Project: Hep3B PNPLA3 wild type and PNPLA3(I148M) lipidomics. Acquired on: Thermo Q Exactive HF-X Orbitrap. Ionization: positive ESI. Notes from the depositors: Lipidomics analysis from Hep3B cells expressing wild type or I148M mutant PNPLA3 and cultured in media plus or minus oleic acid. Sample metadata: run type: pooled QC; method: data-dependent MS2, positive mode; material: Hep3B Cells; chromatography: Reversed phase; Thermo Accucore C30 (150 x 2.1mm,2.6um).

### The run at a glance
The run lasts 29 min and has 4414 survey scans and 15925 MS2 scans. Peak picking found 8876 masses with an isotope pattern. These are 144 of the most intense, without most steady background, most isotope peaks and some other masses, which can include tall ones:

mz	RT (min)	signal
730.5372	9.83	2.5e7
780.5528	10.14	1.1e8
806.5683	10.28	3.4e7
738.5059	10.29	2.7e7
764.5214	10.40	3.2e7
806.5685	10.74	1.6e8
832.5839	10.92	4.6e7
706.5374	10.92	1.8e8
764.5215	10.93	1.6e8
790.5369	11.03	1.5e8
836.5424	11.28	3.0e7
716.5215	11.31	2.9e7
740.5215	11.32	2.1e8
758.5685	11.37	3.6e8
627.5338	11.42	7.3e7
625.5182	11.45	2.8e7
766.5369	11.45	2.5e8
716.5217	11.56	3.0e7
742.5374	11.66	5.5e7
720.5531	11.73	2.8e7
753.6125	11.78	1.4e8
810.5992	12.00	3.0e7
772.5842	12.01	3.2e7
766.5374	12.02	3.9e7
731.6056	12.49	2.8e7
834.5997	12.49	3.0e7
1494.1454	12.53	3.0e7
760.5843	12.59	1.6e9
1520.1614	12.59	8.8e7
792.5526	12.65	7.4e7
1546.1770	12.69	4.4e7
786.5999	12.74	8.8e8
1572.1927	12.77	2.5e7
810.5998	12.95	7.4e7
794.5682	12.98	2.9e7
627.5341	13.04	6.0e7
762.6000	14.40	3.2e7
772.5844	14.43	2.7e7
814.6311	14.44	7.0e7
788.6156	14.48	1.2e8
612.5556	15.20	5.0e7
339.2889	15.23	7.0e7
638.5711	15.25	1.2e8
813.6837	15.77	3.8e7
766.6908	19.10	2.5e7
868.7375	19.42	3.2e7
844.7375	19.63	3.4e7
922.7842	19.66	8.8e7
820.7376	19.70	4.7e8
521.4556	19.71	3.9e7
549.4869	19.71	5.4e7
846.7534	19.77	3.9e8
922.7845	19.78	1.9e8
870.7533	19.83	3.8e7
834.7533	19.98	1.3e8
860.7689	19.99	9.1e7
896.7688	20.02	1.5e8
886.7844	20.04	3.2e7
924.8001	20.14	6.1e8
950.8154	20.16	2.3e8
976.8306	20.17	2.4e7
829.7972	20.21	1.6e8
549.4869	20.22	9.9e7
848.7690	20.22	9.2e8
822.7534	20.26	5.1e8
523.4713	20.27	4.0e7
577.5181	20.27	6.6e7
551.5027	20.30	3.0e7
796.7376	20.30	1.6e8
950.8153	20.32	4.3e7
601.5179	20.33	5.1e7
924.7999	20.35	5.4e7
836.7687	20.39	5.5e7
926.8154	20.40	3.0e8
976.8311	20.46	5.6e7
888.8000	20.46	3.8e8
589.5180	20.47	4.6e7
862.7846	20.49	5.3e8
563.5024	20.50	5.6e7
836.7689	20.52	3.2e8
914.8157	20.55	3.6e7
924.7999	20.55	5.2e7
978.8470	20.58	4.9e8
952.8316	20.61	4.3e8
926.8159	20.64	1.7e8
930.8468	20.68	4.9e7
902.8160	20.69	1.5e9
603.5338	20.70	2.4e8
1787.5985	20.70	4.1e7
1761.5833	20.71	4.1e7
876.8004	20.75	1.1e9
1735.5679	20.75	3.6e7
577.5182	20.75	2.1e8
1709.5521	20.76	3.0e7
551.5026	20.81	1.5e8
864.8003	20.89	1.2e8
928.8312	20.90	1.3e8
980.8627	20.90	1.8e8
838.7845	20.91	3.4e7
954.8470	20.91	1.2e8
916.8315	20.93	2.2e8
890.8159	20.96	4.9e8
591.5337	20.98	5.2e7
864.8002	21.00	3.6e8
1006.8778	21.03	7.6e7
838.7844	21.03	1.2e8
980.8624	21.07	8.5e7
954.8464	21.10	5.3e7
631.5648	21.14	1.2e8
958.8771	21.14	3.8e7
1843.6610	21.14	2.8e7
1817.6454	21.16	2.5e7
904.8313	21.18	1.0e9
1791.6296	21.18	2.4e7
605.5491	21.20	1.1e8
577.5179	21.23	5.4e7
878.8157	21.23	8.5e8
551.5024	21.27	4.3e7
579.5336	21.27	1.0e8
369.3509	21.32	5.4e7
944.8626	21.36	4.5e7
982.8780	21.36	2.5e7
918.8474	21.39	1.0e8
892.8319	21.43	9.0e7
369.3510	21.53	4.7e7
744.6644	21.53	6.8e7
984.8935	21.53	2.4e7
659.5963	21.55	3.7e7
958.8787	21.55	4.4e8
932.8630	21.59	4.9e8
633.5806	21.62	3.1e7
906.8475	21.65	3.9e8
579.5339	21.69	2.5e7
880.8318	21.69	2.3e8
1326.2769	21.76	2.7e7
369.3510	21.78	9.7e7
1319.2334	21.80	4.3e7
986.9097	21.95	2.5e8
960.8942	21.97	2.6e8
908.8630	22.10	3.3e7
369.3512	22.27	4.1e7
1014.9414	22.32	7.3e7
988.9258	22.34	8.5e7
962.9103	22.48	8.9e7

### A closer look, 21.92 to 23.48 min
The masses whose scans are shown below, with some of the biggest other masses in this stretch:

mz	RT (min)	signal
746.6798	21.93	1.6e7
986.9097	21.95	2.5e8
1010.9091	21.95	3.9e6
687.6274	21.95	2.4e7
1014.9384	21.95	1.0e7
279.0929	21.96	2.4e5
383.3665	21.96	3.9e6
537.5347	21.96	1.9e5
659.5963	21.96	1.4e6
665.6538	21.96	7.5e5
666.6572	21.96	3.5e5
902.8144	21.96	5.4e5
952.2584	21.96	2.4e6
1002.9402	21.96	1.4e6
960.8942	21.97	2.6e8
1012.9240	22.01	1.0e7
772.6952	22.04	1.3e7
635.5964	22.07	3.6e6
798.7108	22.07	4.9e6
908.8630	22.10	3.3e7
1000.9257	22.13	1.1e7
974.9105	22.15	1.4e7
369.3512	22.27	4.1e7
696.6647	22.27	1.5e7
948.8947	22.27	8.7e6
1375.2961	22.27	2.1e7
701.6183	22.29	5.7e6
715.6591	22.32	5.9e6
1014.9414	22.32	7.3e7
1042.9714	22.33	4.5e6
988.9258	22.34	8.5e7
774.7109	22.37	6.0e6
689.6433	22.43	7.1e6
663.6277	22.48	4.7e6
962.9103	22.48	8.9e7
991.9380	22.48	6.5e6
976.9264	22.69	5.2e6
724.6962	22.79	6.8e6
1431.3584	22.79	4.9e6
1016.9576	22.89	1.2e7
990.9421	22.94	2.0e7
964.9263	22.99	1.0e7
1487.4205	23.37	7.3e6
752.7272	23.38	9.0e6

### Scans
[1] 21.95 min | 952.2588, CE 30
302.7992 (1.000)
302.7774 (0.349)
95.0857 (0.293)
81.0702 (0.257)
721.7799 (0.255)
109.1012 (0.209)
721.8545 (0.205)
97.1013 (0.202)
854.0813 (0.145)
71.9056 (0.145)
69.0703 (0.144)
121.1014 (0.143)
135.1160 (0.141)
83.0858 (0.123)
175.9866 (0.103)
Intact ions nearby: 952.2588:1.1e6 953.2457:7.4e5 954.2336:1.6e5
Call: No formula scored well. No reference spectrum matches.

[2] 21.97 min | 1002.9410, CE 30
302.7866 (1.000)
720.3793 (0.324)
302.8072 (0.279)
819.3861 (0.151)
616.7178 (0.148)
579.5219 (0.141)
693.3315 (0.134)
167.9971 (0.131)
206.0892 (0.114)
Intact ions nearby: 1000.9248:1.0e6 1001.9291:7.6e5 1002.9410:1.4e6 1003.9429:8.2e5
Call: Best ion formula, uncertain: C64H124NO6+. Some main peaks are unassigned, so the spectrum may be mixed.

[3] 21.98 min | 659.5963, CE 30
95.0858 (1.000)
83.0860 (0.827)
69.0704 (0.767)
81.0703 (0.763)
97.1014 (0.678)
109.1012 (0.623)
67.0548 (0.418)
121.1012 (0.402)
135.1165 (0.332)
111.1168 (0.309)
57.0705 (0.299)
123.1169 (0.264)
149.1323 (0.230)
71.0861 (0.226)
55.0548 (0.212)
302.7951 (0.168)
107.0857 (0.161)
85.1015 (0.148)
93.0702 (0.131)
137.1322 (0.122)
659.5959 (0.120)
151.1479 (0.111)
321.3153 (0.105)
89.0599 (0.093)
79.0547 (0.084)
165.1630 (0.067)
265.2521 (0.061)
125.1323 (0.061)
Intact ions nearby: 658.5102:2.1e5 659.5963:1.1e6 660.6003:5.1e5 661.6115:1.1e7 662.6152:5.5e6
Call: Likely formula C43H80O5 ([M+H-H2O]+, ion C43H79O4+). Likely class: Glycerolipids.
Peaks: 55.0548 = C4H7+ | 57.0705 = C4H9+ | 67.0548 = C5H7+ | 69.0704 = C5H9+ | 71.0861 = C5H11+ | 79.0547 = C6H7+ | 81.0703 = C6H9+ | 83.0860 = C6H11+ | 85.1015 = C6H13+ | 93.0702 = C7H9+ | 95.0858 = C7H11+ | 97.1014 = C7H13+ | 107.0857 = C8H11+ | 109.1012 = C8H13+ | 111.1168 = C8H15+ | 121.1012 = C9H13+ | 123.1169 = C9H15+ | 125.1323 = C9H17+ | 135.1165 = C10H15+ | 137.1322 = C10H17+ | 149.1323 = C11H17+ | 151.1479 = C11H19+ | 321.3153 = C22H41O+ | 659.5959 = C43H79O4+ precursor

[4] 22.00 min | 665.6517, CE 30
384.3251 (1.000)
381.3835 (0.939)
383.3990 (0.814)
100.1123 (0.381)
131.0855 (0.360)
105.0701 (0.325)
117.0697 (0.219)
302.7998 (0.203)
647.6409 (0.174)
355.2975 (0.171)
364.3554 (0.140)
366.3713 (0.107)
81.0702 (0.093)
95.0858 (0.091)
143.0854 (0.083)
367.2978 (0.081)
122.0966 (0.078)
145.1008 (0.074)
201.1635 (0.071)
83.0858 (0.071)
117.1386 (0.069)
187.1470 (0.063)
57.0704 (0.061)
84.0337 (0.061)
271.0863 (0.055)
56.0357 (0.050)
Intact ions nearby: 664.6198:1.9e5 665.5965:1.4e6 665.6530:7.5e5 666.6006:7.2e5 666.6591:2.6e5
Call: Best ion formula, uncertain: C42H85N2O3+. The spectrum may be mixed.

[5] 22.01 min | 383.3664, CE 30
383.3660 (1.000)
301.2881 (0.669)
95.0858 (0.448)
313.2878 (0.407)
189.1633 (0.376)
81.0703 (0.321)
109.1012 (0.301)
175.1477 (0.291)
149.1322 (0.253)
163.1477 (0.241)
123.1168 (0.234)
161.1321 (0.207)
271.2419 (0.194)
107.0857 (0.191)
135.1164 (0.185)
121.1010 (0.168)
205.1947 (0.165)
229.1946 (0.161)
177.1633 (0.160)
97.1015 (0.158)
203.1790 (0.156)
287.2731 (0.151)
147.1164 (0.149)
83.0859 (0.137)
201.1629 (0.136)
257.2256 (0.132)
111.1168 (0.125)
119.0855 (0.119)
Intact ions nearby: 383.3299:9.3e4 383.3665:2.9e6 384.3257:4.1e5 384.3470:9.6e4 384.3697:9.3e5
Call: Composition C28H47+; not identified further. Likely class: Steroids and steroid derivatives.
Peaks: 81.0703 = C6H9+ | 83.0859 = C6H11+ | 95.0858 = C7H11+ | 97.1015 = C7H13+ | 107.0857 = C8H11+ | 109.1012 = C8H13+ | 111.1168 = C8H15+ | 119.0855 = C9H11+ | 121.1010 = C9H13+ | 123.1168 = C9H15+ | 135.1164 = C10H15+ | 147.1164 = C11H15+ | 149.1322 = C11H17+ | 161.1321 = C12H17+ | 163.1477 = C12H19+ | 175.1477 = C13H19+ | 177.1633 = C13H21+ | 189.1633 = C14H21+ (loss of C14H26) | 203.1790 = C15H23+ (loss of C13H24) | 205.1947 = C15H25+ (loss of C13H22) | 229.1946 = C17H25+ (loss of C11H22) | 271.2419 = C20H31+ (loss of C8H16) | 287.2731 = C21H35+ (loss of C7H12) | 383.3660 = C28H47+ precursor

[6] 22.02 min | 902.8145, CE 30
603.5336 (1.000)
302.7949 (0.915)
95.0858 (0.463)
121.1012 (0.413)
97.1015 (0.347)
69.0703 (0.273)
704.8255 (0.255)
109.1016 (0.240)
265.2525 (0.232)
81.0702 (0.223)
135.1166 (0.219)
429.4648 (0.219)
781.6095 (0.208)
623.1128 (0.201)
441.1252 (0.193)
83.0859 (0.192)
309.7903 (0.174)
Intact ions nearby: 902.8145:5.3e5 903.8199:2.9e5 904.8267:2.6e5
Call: Lipid: TG 54:3 (C57H104O6, [M+NH4]+). Sum composition; the individual chains are not resolved.
Peaks: 69.0703 = C5H9+ | 81.0702 = C6H9+ | 83.0859 = C6H11+ | 95.0858 = C7H11+ | 97.1015 = C7H13+ | 109.1016 = C8H13+ | 121.1012 = C9H13+ | 135.1166 = C10H15+ | 265.2525 = C18H33O+

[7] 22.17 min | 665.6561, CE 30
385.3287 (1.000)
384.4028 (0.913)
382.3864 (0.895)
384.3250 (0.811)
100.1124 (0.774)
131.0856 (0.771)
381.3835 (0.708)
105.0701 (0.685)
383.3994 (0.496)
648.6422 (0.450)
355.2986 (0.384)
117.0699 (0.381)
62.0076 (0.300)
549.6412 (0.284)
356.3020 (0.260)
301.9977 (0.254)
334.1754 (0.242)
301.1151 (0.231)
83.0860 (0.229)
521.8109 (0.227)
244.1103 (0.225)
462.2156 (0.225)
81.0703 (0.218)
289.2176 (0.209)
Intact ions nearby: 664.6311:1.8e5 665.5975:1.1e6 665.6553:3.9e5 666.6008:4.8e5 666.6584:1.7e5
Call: Best ion formula, uncertain: C42H85N2O3+. A better scan would help confirm this. The spectrum may be mixed.

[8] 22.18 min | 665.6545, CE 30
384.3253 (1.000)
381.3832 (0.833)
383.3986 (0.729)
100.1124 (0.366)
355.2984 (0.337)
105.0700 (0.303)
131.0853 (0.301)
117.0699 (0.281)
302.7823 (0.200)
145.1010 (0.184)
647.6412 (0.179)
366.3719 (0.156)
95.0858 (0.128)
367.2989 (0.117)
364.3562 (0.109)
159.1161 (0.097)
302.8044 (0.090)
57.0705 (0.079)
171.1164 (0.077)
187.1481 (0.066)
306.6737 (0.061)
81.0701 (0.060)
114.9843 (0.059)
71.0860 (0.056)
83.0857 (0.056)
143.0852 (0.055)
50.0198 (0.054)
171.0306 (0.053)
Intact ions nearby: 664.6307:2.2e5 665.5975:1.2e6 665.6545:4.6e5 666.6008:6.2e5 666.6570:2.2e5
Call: Likely formula C42H84N2O3 ([M+H]+, ion C42H85N2O3+). The spectrum may be mixed.

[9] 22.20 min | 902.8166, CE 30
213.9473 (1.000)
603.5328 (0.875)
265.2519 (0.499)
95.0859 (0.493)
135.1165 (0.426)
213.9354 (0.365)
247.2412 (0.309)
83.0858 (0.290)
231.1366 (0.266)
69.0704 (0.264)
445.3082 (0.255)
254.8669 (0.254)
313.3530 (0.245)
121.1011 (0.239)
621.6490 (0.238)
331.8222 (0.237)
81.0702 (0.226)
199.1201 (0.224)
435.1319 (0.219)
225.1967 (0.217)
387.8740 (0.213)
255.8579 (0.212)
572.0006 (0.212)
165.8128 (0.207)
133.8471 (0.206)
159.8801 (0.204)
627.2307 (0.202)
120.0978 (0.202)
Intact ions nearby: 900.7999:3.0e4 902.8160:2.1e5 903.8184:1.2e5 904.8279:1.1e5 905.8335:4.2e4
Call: Level 3: TG 54:3 | C57H104O6 | [M+NH4]+.
Peaks: 69.0704 = C5H9+ | 81.0702 = C6H9+ | 83.0858 = C6H11+ | 95.0859 = C7H11+ | 121.1011 = C9H13+ | 135.1165 = C10H15+

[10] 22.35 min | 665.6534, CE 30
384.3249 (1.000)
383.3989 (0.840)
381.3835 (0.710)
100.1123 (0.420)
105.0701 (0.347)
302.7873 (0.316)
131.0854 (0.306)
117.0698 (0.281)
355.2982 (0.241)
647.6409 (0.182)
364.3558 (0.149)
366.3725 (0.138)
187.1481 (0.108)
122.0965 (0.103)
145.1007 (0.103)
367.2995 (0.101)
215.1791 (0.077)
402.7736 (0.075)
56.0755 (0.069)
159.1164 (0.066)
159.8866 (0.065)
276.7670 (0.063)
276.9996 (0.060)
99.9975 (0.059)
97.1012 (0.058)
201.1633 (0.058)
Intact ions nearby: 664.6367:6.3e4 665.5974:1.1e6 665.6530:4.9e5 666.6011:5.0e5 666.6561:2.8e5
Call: Likely formula C42H84N2O3 ([M+H]+, ion C42H85N2O3+). The spectrum may be mixed.

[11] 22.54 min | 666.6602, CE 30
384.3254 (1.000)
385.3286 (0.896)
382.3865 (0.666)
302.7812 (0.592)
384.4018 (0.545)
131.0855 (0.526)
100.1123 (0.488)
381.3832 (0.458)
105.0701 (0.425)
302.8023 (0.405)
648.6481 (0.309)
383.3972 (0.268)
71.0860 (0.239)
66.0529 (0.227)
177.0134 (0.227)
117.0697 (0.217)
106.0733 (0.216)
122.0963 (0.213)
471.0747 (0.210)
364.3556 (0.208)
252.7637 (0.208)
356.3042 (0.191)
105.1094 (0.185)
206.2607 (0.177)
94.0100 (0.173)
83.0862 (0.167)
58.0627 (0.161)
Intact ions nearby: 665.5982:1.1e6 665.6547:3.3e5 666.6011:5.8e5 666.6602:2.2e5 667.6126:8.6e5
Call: No formula scored well. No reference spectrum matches. The spectrum may be mixed.

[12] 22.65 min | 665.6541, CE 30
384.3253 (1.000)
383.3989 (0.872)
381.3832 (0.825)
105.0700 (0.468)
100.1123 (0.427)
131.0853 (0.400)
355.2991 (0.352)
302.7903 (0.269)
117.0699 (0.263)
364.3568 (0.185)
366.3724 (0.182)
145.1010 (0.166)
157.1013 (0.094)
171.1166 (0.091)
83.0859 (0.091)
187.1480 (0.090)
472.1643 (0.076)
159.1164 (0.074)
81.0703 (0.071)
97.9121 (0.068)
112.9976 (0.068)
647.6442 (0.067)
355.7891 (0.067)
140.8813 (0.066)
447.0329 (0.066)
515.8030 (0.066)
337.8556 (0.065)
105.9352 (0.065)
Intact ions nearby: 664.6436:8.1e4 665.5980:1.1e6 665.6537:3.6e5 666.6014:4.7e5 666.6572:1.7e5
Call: Likely formula C42H84N2O3 ([M+H]+, ion C42H85N2O3+). The spectrum may be mixed.

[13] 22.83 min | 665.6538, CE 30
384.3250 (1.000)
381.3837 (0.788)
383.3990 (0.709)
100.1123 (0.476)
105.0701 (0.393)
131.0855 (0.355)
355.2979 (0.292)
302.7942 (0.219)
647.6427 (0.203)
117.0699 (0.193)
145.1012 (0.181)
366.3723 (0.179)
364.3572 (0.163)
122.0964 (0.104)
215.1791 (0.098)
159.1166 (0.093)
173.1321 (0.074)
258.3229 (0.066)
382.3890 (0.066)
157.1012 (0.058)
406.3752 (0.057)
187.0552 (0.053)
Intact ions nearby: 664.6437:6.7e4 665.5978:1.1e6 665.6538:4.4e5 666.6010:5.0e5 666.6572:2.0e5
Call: Likely formula C42H84N2O3 ([M+H]+, ion C42H85N2O3+). The spectrum may be mixed.
Candidates for C42H84N2O3 [M+H]+, with the chance of each: CCCCCCCCCCCCCCCCCC(=O)NCCCCCCNC(=O)CCCCCCCCCCC(O)CCCCCC (in silico), p=0.11 | other, p=0.89
Peaks: 100.1123 = C6H14N+ | 105.0701 = C8H9+ | 117.0699 = C9H9+ | 122.0964 = C8H12N+ | 131.0855 = C10H11+ | 145.1012 = C11H13+ | 157.1012 = C12H13+ | 159.1166 = C12H15+ | 173.1321 = C13H17+ | 215.1791 = C16H23+ | 364.3572 = C24H46NO+ | 381.3837 = C24H49N2O+

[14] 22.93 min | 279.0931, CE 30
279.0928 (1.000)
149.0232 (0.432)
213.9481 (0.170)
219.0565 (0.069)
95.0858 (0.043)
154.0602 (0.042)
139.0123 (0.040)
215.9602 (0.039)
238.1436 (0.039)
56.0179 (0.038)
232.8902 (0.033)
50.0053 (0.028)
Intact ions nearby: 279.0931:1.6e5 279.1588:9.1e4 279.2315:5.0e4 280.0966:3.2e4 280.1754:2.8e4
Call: No formula scored well. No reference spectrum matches. The spectrum may be mixed.

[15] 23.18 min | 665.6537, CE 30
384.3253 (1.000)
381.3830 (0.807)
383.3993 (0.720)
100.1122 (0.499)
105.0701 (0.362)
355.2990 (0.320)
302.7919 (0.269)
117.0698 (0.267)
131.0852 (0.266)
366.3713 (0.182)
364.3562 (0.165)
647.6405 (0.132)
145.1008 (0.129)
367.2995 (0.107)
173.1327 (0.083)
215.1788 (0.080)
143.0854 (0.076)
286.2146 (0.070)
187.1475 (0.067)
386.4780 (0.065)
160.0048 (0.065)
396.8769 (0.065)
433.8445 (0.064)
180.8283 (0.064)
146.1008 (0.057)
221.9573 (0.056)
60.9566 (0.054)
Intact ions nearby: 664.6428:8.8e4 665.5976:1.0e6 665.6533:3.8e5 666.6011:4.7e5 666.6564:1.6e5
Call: Best ion formula, uncertain: C42H85N2O3+. The spectrum may be mixed.

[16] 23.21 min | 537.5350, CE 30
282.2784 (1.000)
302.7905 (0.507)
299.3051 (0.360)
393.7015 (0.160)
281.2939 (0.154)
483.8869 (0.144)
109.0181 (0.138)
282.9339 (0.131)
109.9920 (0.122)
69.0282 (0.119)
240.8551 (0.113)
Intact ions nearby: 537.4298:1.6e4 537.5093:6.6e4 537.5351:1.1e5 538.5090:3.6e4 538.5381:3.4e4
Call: Best ion formula, uncertain: C34H69N2O2+.

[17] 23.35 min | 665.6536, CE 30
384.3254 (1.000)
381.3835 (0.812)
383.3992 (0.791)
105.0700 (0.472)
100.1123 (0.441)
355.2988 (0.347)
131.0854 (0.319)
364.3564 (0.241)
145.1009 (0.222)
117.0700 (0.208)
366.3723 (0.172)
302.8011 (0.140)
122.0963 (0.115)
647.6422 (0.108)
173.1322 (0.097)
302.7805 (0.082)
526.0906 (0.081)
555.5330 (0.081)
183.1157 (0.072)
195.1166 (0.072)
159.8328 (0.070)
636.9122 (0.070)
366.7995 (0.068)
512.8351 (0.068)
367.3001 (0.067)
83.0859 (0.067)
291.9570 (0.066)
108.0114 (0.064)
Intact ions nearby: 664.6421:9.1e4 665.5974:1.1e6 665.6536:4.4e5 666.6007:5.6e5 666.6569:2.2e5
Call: Likely formula C42H84N2O3 ([M+H]+, ion C42H85N2O3+). The spectrum may be mixed.

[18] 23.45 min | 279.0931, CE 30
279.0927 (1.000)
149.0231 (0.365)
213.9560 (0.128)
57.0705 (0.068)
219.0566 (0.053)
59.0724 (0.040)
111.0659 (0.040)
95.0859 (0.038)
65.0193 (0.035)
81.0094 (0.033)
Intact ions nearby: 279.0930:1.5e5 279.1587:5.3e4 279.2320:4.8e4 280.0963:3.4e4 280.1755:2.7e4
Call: No formula scored well. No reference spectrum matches.

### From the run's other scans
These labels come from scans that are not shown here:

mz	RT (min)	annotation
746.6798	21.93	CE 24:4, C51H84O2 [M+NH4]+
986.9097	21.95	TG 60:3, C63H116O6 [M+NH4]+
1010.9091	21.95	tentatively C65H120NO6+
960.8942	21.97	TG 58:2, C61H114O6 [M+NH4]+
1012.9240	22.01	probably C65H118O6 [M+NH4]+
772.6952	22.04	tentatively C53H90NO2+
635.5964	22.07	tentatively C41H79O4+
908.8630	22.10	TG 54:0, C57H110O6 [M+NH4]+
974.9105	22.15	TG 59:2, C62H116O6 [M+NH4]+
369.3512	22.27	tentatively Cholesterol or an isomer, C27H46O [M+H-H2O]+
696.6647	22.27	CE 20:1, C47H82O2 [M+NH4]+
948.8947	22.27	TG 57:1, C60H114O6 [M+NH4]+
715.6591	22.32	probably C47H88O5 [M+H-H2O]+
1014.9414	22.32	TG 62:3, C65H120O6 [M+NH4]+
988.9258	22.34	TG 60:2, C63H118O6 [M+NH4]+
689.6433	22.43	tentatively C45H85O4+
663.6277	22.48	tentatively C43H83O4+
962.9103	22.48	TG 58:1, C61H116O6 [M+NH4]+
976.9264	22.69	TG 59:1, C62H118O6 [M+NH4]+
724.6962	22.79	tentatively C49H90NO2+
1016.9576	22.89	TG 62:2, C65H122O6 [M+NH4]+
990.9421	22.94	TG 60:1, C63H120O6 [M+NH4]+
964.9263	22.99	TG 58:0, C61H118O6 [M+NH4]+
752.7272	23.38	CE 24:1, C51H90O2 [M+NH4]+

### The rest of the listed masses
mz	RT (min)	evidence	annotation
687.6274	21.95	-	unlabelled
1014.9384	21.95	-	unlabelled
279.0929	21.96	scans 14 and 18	unlabelled
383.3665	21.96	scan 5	C28H47+
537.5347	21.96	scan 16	tentatively C34H69N2O2+
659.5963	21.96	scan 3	probably C43H80O5 [M+H-H2O]+
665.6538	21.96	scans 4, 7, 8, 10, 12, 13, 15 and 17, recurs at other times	probably C42H84N2O3 [M+H]+ (the spectrum may be mixed) (perhaps background, or a peak's tail)
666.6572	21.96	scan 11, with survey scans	probably an isotope peak of 665.6538
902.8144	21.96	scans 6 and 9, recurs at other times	TG 54:3, C57H104O6 [M+NH4]+ (perhaps background, or a peak's tail)
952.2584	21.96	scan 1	unlabelled
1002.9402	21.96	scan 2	tentatively C64H124NO6+ (the spectrum may be mixed)
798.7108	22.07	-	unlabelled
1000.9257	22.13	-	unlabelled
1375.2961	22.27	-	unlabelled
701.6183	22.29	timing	probably [M+Na]+ of the molecule that gives 696.6647 (CE 20:1)
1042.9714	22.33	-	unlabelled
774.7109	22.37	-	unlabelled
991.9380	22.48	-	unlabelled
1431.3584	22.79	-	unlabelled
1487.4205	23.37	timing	probably [2M+NH4]+ of the molecule that gives 752.7272 (CE 24:1)

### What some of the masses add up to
- At 22.27 min, 2 masses probably come from one molecule, CE 20:1 (C47H82O2): 696.6647 [M+NH4]+ and 701.6183 [M+Na]+.
- At 23.38 min, 2 masses probably come from one molecule, CE 24:1 (C51H90O2): 752.7272 [M+NH4]+ and 1487.4205 [2M+NH4]+.